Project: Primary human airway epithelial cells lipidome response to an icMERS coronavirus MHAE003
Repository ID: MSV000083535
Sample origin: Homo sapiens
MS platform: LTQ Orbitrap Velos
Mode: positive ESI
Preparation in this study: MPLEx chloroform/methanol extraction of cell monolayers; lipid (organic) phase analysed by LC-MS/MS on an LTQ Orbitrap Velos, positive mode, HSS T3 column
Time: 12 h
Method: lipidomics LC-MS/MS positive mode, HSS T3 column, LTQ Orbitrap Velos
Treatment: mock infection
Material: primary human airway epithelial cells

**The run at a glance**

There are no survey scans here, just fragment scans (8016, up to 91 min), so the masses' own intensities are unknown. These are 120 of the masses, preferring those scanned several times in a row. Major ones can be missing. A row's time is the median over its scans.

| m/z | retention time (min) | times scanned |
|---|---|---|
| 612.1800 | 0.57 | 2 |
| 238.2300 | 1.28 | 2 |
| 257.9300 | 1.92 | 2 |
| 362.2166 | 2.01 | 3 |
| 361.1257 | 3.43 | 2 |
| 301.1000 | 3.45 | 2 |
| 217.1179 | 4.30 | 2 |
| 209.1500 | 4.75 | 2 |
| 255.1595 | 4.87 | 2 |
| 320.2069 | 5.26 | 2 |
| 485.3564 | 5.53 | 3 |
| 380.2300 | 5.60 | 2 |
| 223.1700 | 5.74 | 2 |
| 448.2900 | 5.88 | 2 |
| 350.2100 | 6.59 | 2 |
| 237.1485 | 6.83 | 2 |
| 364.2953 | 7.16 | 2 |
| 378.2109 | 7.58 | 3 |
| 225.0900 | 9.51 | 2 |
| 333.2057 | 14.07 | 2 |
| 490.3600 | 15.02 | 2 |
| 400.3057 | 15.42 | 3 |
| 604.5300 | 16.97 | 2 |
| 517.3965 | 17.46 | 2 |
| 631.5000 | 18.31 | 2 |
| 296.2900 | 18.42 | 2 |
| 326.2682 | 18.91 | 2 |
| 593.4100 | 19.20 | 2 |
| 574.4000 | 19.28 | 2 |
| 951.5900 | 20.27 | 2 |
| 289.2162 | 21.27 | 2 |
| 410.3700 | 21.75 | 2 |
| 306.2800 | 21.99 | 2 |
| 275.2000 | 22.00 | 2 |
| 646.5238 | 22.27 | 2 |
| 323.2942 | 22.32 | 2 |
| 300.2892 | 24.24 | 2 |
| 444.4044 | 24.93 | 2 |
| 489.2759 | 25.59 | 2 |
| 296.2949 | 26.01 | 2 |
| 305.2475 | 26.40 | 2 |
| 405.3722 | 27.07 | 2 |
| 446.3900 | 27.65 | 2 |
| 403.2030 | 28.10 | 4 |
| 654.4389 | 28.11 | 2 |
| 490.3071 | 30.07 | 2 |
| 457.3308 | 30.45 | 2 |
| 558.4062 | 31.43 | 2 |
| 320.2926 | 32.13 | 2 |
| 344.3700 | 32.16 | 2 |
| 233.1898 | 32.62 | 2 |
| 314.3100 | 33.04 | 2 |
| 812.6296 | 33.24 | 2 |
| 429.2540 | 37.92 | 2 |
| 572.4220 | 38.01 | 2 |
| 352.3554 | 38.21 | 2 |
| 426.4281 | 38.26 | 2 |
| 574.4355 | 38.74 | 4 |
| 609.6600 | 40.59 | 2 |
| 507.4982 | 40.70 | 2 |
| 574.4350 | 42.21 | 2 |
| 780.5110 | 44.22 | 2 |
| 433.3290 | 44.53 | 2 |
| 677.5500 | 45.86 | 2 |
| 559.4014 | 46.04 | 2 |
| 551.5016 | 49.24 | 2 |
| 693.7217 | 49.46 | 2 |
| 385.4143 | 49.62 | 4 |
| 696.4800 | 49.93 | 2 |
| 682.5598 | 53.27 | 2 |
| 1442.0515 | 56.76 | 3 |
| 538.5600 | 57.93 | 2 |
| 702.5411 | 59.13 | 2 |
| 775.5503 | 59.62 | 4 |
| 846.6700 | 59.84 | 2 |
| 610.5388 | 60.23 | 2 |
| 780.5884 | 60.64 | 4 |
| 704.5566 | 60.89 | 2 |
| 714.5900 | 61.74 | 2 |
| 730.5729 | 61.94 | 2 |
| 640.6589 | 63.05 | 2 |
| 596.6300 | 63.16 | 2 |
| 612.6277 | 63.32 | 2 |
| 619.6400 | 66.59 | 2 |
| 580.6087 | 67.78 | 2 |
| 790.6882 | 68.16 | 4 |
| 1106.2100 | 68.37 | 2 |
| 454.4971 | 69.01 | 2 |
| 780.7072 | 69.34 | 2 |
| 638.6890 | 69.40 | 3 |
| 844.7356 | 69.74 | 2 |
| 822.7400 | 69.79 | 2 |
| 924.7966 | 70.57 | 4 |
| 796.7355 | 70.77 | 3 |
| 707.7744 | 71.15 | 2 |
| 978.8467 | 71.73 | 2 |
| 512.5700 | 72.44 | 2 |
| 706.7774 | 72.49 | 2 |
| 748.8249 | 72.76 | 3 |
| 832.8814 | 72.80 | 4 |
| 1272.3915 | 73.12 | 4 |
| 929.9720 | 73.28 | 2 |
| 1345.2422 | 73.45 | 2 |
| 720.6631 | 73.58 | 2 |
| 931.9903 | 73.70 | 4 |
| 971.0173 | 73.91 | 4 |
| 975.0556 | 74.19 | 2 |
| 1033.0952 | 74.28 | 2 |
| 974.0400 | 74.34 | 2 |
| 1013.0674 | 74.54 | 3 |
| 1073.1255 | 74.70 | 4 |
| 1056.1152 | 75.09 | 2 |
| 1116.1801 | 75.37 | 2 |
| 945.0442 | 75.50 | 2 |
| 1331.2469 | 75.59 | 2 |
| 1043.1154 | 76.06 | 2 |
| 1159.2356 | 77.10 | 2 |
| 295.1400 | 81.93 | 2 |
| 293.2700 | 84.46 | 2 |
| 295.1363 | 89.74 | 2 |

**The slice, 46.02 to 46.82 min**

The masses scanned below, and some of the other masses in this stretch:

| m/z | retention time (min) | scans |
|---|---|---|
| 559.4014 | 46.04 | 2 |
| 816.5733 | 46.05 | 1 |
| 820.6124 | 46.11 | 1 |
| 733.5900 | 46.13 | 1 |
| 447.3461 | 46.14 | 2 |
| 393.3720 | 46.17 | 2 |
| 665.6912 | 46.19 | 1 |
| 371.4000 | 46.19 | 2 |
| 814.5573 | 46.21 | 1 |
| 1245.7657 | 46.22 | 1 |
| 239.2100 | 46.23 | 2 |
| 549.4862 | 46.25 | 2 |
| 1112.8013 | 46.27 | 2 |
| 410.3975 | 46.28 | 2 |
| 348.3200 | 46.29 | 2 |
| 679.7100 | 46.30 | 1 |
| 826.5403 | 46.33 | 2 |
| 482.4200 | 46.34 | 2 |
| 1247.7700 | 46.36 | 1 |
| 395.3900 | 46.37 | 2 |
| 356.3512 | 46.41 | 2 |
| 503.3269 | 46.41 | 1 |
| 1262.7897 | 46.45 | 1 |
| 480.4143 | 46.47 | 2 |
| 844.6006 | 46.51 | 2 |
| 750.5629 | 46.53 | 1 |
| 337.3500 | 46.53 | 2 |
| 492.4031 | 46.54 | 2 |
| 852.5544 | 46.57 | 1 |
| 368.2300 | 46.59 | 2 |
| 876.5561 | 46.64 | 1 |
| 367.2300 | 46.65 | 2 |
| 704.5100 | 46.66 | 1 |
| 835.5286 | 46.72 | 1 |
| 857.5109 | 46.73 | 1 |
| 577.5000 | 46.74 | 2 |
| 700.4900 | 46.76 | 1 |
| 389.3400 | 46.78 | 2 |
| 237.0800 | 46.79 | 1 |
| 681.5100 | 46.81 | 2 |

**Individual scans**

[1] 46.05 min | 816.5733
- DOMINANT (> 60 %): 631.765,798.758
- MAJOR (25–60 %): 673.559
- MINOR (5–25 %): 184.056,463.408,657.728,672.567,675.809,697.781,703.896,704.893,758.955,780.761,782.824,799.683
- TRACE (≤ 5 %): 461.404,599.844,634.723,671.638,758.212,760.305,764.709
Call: The ion is C44H83NO10P+. A better scan would help confirm this. Some main peaks are unassigned, so the spectrum may be mixed.

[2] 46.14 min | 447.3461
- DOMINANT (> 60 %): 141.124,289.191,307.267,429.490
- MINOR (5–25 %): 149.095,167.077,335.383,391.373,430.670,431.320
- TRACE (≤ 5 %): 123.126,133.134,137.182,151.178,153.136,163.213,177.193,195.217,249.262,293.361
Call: Tentative composition C28H47O4+. A better scan would help confirm this. Some main peaks are unassigned, so the spectrum may be mixed.

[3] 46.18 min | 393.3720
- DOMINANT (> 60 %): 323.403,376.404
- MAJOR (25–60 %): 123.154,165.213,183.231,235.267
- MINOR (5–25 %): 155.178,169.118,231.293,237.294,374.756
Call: Tentative composition C26H49O2+. A better scan would help confirm this. Some main peaks are unassigned, so the spectrum may be mixed.

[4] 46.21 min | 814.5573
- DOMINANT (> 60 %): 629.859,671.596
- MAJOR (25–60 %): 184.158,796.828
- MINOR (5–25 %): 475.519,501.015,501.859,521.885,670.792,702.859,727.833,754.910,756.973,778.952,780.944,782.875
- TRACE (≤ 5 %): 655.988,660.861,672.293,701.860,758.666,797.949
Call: Tentative composition C44H81NO10P+. A better scan would help confirm this. Some main peaks are unassigned, so the spectrum may be mixed.

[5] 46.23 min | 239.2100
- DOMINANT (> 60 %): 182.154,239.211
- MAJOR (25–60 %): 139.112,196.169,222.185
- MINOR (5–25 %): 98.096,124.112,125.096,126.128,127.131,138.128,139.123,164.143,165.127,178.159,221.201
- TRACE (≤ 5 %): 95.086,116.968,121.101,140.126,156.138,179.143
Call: The ion is C14H27N2O+. Estimated probability 0.95.
Peak formulas, by exact mass:
  m/z 98.096 C6H12N+
  m/z 124.112 C8H14N+
  m/z 125.096 C8H13O+
  m/z 126.128 C8H16N+
  m/z 138.128 C9H16N+
  m/z 139.112 C9H15O+
  m/z 139.123 C8H15N2+
  m/z 164.143 C11H18N+ (C3H9NO lost)
  m/z 165.127 C11H17O+ (C3H10N2 lost)
  m/z 178.159 C12H20N+ (C2H7NO lost)
  m/z 182.154 C11H20NO+ (C3H7N lost)
  m/z 196.169 C12H22NO+ (C2H5N lost)
  m/z 221.201 C14H25N2+ (H2O lost)
  m/z 222.185 C14H24NO+ (NH3 lost)
  m/z 239.211 precursor

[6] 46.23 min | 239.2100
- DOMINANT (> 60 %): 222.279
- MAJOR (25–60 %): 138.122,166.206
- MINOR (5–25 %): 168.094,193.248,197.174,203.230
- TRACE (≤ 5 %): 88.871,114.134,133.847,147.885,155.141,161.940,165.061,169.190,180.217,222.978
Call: The ion is C14H27N2O+. A better scan would help confirm this. Some main peaks are unassigned, so the spectrum may be mixed.

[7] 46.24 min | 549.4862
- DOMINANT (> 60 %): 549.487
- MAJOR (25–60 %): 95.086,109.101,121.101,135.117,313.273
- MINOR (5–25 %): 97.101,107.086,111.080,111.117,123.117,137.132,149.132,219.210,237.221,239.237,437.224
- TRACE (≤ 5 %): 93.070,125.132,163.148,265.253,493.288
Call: Ion C35H65O4+, likely [M+H-H2O]+ of C35H66O5; structure open. Estimated probability 0.90. Class: Glycerolipids.
Peak formulas, by exact mass:
  m/z 93.070 C7H9+
  m/z 95.086 C7H11+
  m/z 97.101 C7H13+
  m/z 107.086 C8H11+
  m/z 109.101 C8H13+
  m/z 111.080 C7H11O+
  m/z 111.117 C8H15+
  m/z 121.101 C9H13+
  m/z 123.117 C9H15+
  m/z 125.132 C9H17+
  m/z 135.117 C10H15+
  m/z 137.132 C10H17+
  m/z 149.132 C11H17+
  m/z 163.148 C12H19+
  m/z 219.210 C16H27+
  m/z 237.221 C16H29O+
  m/z 239.237 C16H31O+
  m/z 265.253 C18H33O+
  m/z 313.273 C19H37O3+
  m/z 549.487 precursor

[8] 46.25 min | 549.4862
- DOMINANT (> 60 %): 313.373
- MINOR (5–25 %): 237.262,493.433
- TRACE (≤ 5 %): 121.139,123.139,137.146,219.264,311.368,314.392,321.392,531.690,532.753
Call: The ion is C35H65O4+. A better scan would help confirm this. Some main peaks are unassigned, so the spectrum may be mixed.

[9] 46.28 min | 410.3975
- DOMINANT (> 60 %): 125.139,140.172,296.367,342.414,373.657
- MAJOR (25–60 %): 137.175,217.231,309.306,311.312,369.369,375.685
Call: Tentative composition C26H52NO2+. A better scan would help confirm this. Some main peaks are unassigned, so the spectrum may be mixed.

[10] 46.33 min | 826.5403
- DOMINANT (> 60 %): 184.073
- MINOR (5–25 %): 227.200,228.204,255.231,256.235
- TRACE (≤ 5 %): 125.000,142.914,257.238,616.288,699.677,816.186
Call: phosphatidylcholine; PC 40:10; C48H76NO8P; [M+H]+.
Peak formulas, by exact mass:
  m/z 184.073 C5H15NO4P+
  m/z 227.200 C14H27O2+
  m/z 255.231 C16H31O2+

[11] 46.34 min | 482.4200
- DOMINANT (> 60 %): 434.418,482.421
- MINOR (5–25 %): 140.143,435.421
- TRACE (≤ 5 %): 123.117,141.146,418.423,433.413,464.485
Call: Neutral losses: CH4S to 434.418. By mass alone: 140.143 C9H18N+. Formula: undetermined. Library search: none.

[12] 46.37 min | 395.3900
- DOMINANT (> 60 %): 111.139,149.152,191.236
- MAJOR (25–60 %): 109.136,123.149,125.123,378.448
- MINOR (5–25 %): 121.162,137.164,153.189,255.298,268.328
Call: The ion is C26H51O2+. A better scan would help confirm this. Some main peaks are unassigned, so the spectrum may be mixed.

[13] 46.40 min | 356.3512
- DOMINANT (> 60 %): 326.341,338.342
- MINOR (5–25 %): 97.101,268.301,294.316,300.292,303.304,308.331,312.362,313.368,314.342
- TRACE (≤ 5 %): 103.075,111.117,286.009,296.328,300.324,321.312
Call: Ion C22H46NO2+, likely [M+H]+ of C22H45NO2; structure open. Estimated probability 0.95.
Peak formulas, by exact mass:
  m/z 97.101 C7H13+
  m/z 103.075 C5H11O2+
  m/z 268.301 C18H38N+ (C4H8O2 lost)
  m/z 294.316 C20H40N+ (C2H6O2 lost)
  m/z 300.292 C18H38NO2+ (C4H8 lost)
  m/z 300.324 C19H42NO+ (C3H4O lost)
  m/z 303.304 C22H39+ (2 H2O + NH3 lost)
  m/z 308.331 C21H42N+ (CH4O2 lost)
  m/z 312.362 C21H46N+ (CO2 lost)
  m/z 314.342 C20H44NO+ (C2H2O lost)
  m/z 326.341 C21H44NO+ (CH2O lost)
  m/z 338.342 C22H44NO+ (H2O lost)
Candidates for C22H45NO2 [M+H]+, with the chance of each:
  n-oleyldiethanolamine, CCCCCCCCC=CCCCCCCCCN(CCO)CCO 0.12
  other 0.88

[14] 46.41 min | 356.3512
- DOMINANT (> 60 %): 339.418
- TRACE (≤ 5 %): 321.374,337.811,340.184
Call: The ion is C22H46NO2+. Some main peaks are unassigned, so the spectrum may be mixed.

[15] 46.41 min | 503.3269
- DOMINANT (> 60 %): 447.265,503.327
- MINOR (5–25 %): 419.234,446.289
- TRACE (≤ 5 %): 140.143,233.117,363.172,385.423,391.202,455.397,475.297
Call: Neutral losses: C4H8 to 447.265. Candidate ion formulas, none certain: C32H43N2O3+, score 0.10. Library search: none.

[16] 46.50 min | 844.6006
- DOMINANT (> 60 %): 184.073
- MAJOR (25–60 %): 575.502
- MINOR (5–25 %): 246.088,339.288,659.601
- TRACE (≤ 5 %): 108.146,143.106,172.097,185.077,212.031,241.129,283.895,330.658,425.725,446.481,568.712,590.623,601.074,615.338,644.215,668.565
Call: Ion C46H87NO10P+, likely [M+H]+ of C46H86NO10P; structure open. Estimated probability 0.90. Class: Glycerophospholipids.
Peak formulas, by exact mass:
  m/z 172.097 C8H14NO3+
  m/z 184.073 C5H15NO4P+
  m/z 246.088 C10H17NO4P+
  m/z 339.288 C21H39O3+
  m/z 575.502 C37H67O4+
  m/z 659.601 C43H79O4+

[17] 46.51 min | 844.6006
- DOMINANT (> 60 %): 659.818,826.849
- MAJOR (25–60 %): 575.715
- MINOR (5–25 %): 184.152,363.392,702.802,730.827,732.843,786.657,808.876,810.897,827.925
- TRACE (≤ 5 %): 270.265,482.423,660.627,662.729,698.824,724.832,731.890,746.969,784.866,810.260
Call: The ion is C46H87NO10P+. A better scan would help confirm this. Some main peaks are unassigned, so the spectrum may be mixed.

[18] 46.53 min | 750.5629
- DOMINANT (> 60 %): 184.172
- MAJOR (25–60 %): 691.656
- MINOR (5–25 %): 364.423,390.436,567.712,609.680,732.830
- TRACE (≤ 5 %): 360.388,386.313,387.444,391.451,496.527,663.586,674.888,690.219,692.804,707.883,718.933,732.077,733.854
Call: Tentative composition C40H81NO9P+. A better scan would help confirm this. Some main peaks are unassigned, so the spectrum may be mixed.

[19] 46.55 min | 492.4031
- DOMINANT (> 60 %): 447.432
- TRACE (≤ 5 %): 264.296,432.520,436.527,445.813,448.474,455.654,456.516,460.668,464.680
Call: Tentative composition C30H54NO4+. A better scan would help confirm this. Some main peaks are unassigned, so the spectrum may be mixed.

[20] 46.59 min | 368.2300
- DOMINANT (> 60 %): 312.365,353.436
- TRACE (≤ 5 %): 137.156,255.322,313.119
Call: Tentative composition C24H31O3+. The selected precursor is its M+1 isotope peak.

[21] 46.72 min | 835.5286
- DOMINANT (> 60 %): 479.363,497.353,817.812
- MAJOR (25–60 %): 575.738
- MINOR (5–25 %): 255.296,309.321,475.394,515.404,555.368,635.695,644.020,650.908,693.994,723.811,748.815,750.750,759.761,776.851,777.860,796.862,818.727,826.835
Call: Tentative composition C48H76NaO10+. A better scan would help confirm this. Some main peaks are unassigned, so the spectrum may be mixed.

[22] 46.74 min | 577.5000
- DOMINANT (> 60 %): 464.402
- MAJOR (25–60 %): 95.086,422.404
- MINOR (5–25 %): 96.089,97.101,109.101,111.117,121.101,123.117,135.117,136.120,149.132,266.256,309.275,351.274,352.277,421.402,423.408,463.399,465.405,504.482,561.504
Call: By mass alone: 149.132 C11H17+, 135.117 C10H15+, 123.117 C9H15+, 121.101 C9H13+, 111.117 C8H15+, 109.101 C8H13+, 97.101 C7H13+, 95.086 C7H11+. Formula: undetermined. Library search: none.

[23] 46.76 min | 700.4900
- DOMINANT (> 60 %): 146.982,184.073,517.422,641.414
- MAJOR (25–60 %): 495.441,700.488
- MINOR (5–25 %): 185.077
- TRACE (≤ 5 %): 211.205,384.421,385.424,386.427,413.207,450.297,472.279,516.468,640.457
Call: Tentative: PC 14:0_14:0 (C36H72NO8P, [M+Na]+).
Peak formulas, by exact mass:
  m/z 146.982 C2H5NaO4P+
  m/z 211.205 C14H27O+
  m/z 413.207 C19H35NaO6P+
  m/z 472.279 C22H44NNaO6P+
  m/z 641.414 C33H63NaO8P+ (C3H9N lost)
  m/z 700.488 precursor

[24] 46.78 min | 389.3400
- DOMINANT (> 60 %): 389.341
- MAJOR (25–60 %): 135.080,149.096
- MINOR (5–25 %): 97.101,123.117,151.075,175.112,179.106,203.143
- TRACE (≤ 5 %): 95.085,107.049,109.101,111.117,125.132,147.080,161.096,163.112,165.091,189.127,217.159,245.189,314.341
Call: Tentative composition C26H45O2+. Estimated probability 0.77.
Peak formulas, by exact mass:
  m/z 95.085 C7H11+
  m/z 97.101 C7H13+
  m/z 107.049 C7H7O+
  m/z 109.101 C8H13+
  m/z 111.117 C8H15+
  m/z 123.117 C9H15+
  m/z 125.132 C9H17+
  m/z 135.080 C9H11O+
  m/z 147.080 C10H11O+
  m/z 149.096 C10H13O+
  m/z 151.075 C9H11O2+
  m/z 161.096 C11H13O+
  m/z 163.112 C11H15O+
  m/z 165.091 C10H13O2+
  m/z 175.112 C12H15O+
  m/z 179.106 C11H15O2+
  m/z 189.127 C13H17O+
  m/z 203.143 C14H19O+
  m/z 217.159 C15H21O+
  m/z 245.189 C17H25O+
  m/z 389.341 precursor

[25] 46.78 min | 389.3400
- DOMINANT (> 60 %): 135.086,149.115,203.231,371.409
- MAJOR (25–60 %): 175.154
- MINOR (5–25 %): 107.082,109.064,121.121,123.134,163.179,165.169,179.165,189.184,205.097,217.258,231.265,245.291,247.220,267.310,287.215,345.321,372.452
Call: Tentative composition C26H45O2+. A better scan would help confirm this. Some main peaks are unassigned, so the spectrum may be mixed.

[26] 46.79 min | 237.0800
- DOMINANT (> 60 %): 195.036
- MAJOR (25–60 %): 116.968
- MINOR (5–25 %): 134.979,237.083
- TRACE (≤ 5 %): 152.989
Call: Likely inorganic or metal-containing ion. Estimated probability 0.93.

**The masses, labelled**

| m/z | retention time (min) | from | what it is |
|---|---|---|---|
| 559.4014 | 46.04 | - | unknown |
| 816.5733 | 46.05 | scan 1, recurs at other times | probably C44H83NO10P+ (the spectrum may be mixed) (perhaps background, or a peak's tail) |
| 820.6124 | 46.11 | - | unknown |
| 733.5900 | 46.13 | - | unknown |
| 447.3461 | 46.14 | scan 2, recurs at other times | tentatively C28H47O4+ (the spectrum may be mixed) (perhaps background, or a peak's tail) |
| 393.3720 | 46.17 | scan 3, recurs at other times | tentatively C26H49O2+ (the spectrum may be mixed) (perhaps background, or a peak's tail) |
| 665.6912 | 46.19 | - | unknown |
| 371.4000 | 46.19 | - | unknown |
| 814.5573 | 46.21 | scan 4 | tentatively C44H81NO10P+ (the spectrum may be mixed) |
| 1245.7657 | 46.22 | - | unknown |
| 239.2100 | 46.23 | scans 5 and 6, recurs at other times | C14H27N2O+ (perhaps background, or a peak's tail) |
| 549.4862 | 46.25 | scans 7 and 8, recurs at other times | probably C35H66O5 [M+H-H2O]+ (perhaps background, or a peak's tail) |
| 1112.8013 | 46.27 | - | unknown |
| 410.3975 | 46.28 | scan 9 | tentatively C26H52NO2+ (the spectrum may be mixed) |
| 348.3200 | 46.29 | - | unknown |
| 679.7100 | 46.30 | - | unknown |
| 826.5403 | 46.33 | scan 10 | PC 40:10, C48H76NO8P [M+H]+ |
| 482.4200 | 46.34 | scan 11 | unknown |
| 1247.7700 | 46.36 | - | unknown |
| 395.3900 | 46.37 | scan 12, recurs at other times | probably C26H51O2+ (the spectrum may be mixed) (perhaps background, or a peak's tail) |
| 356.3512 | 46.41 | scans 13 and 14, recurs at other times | probably C22H45NO2 [M+H]+ (perhaps background, or a peak's tail) |
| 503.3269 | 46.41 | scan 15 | unknown |
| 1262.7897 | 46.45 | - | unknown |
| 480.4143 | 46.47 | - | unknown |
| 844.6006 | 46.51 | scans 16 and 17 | probably C46H86NO10P [M+H]+ |
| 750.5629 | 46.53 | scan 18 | tentatively C40H81NO9P+ (the spectrum may be mixed) |
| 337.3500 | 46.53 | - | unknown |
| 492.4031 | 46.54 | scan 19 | tentatively C30H54NO4+ (the spectrum may be mixed) |
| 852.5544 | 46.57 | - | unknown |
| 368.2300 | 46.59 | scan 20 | perhaps an isotope peak of C24H31O3+ |
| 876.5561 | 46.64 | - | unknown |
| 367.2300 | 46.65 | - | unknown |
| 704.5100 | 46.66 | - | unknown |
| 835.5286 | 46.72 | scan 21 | tentatively C48H76NaO10+ (the spectrum may be mixed) |
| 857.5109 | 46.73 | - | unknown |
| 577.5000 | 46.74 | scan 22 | unknown |
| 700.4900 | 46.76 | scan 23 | tentatively PC 14:0_14:0 or an isomer, C36H72NO8P [M+Na]+ |
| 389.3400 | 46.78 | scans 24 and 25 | tentatively C26H45O2+ |
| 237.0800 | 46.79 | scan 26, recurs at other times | probably an inorganic or metal-containing ion (perhaps background, or a peak's tail) |
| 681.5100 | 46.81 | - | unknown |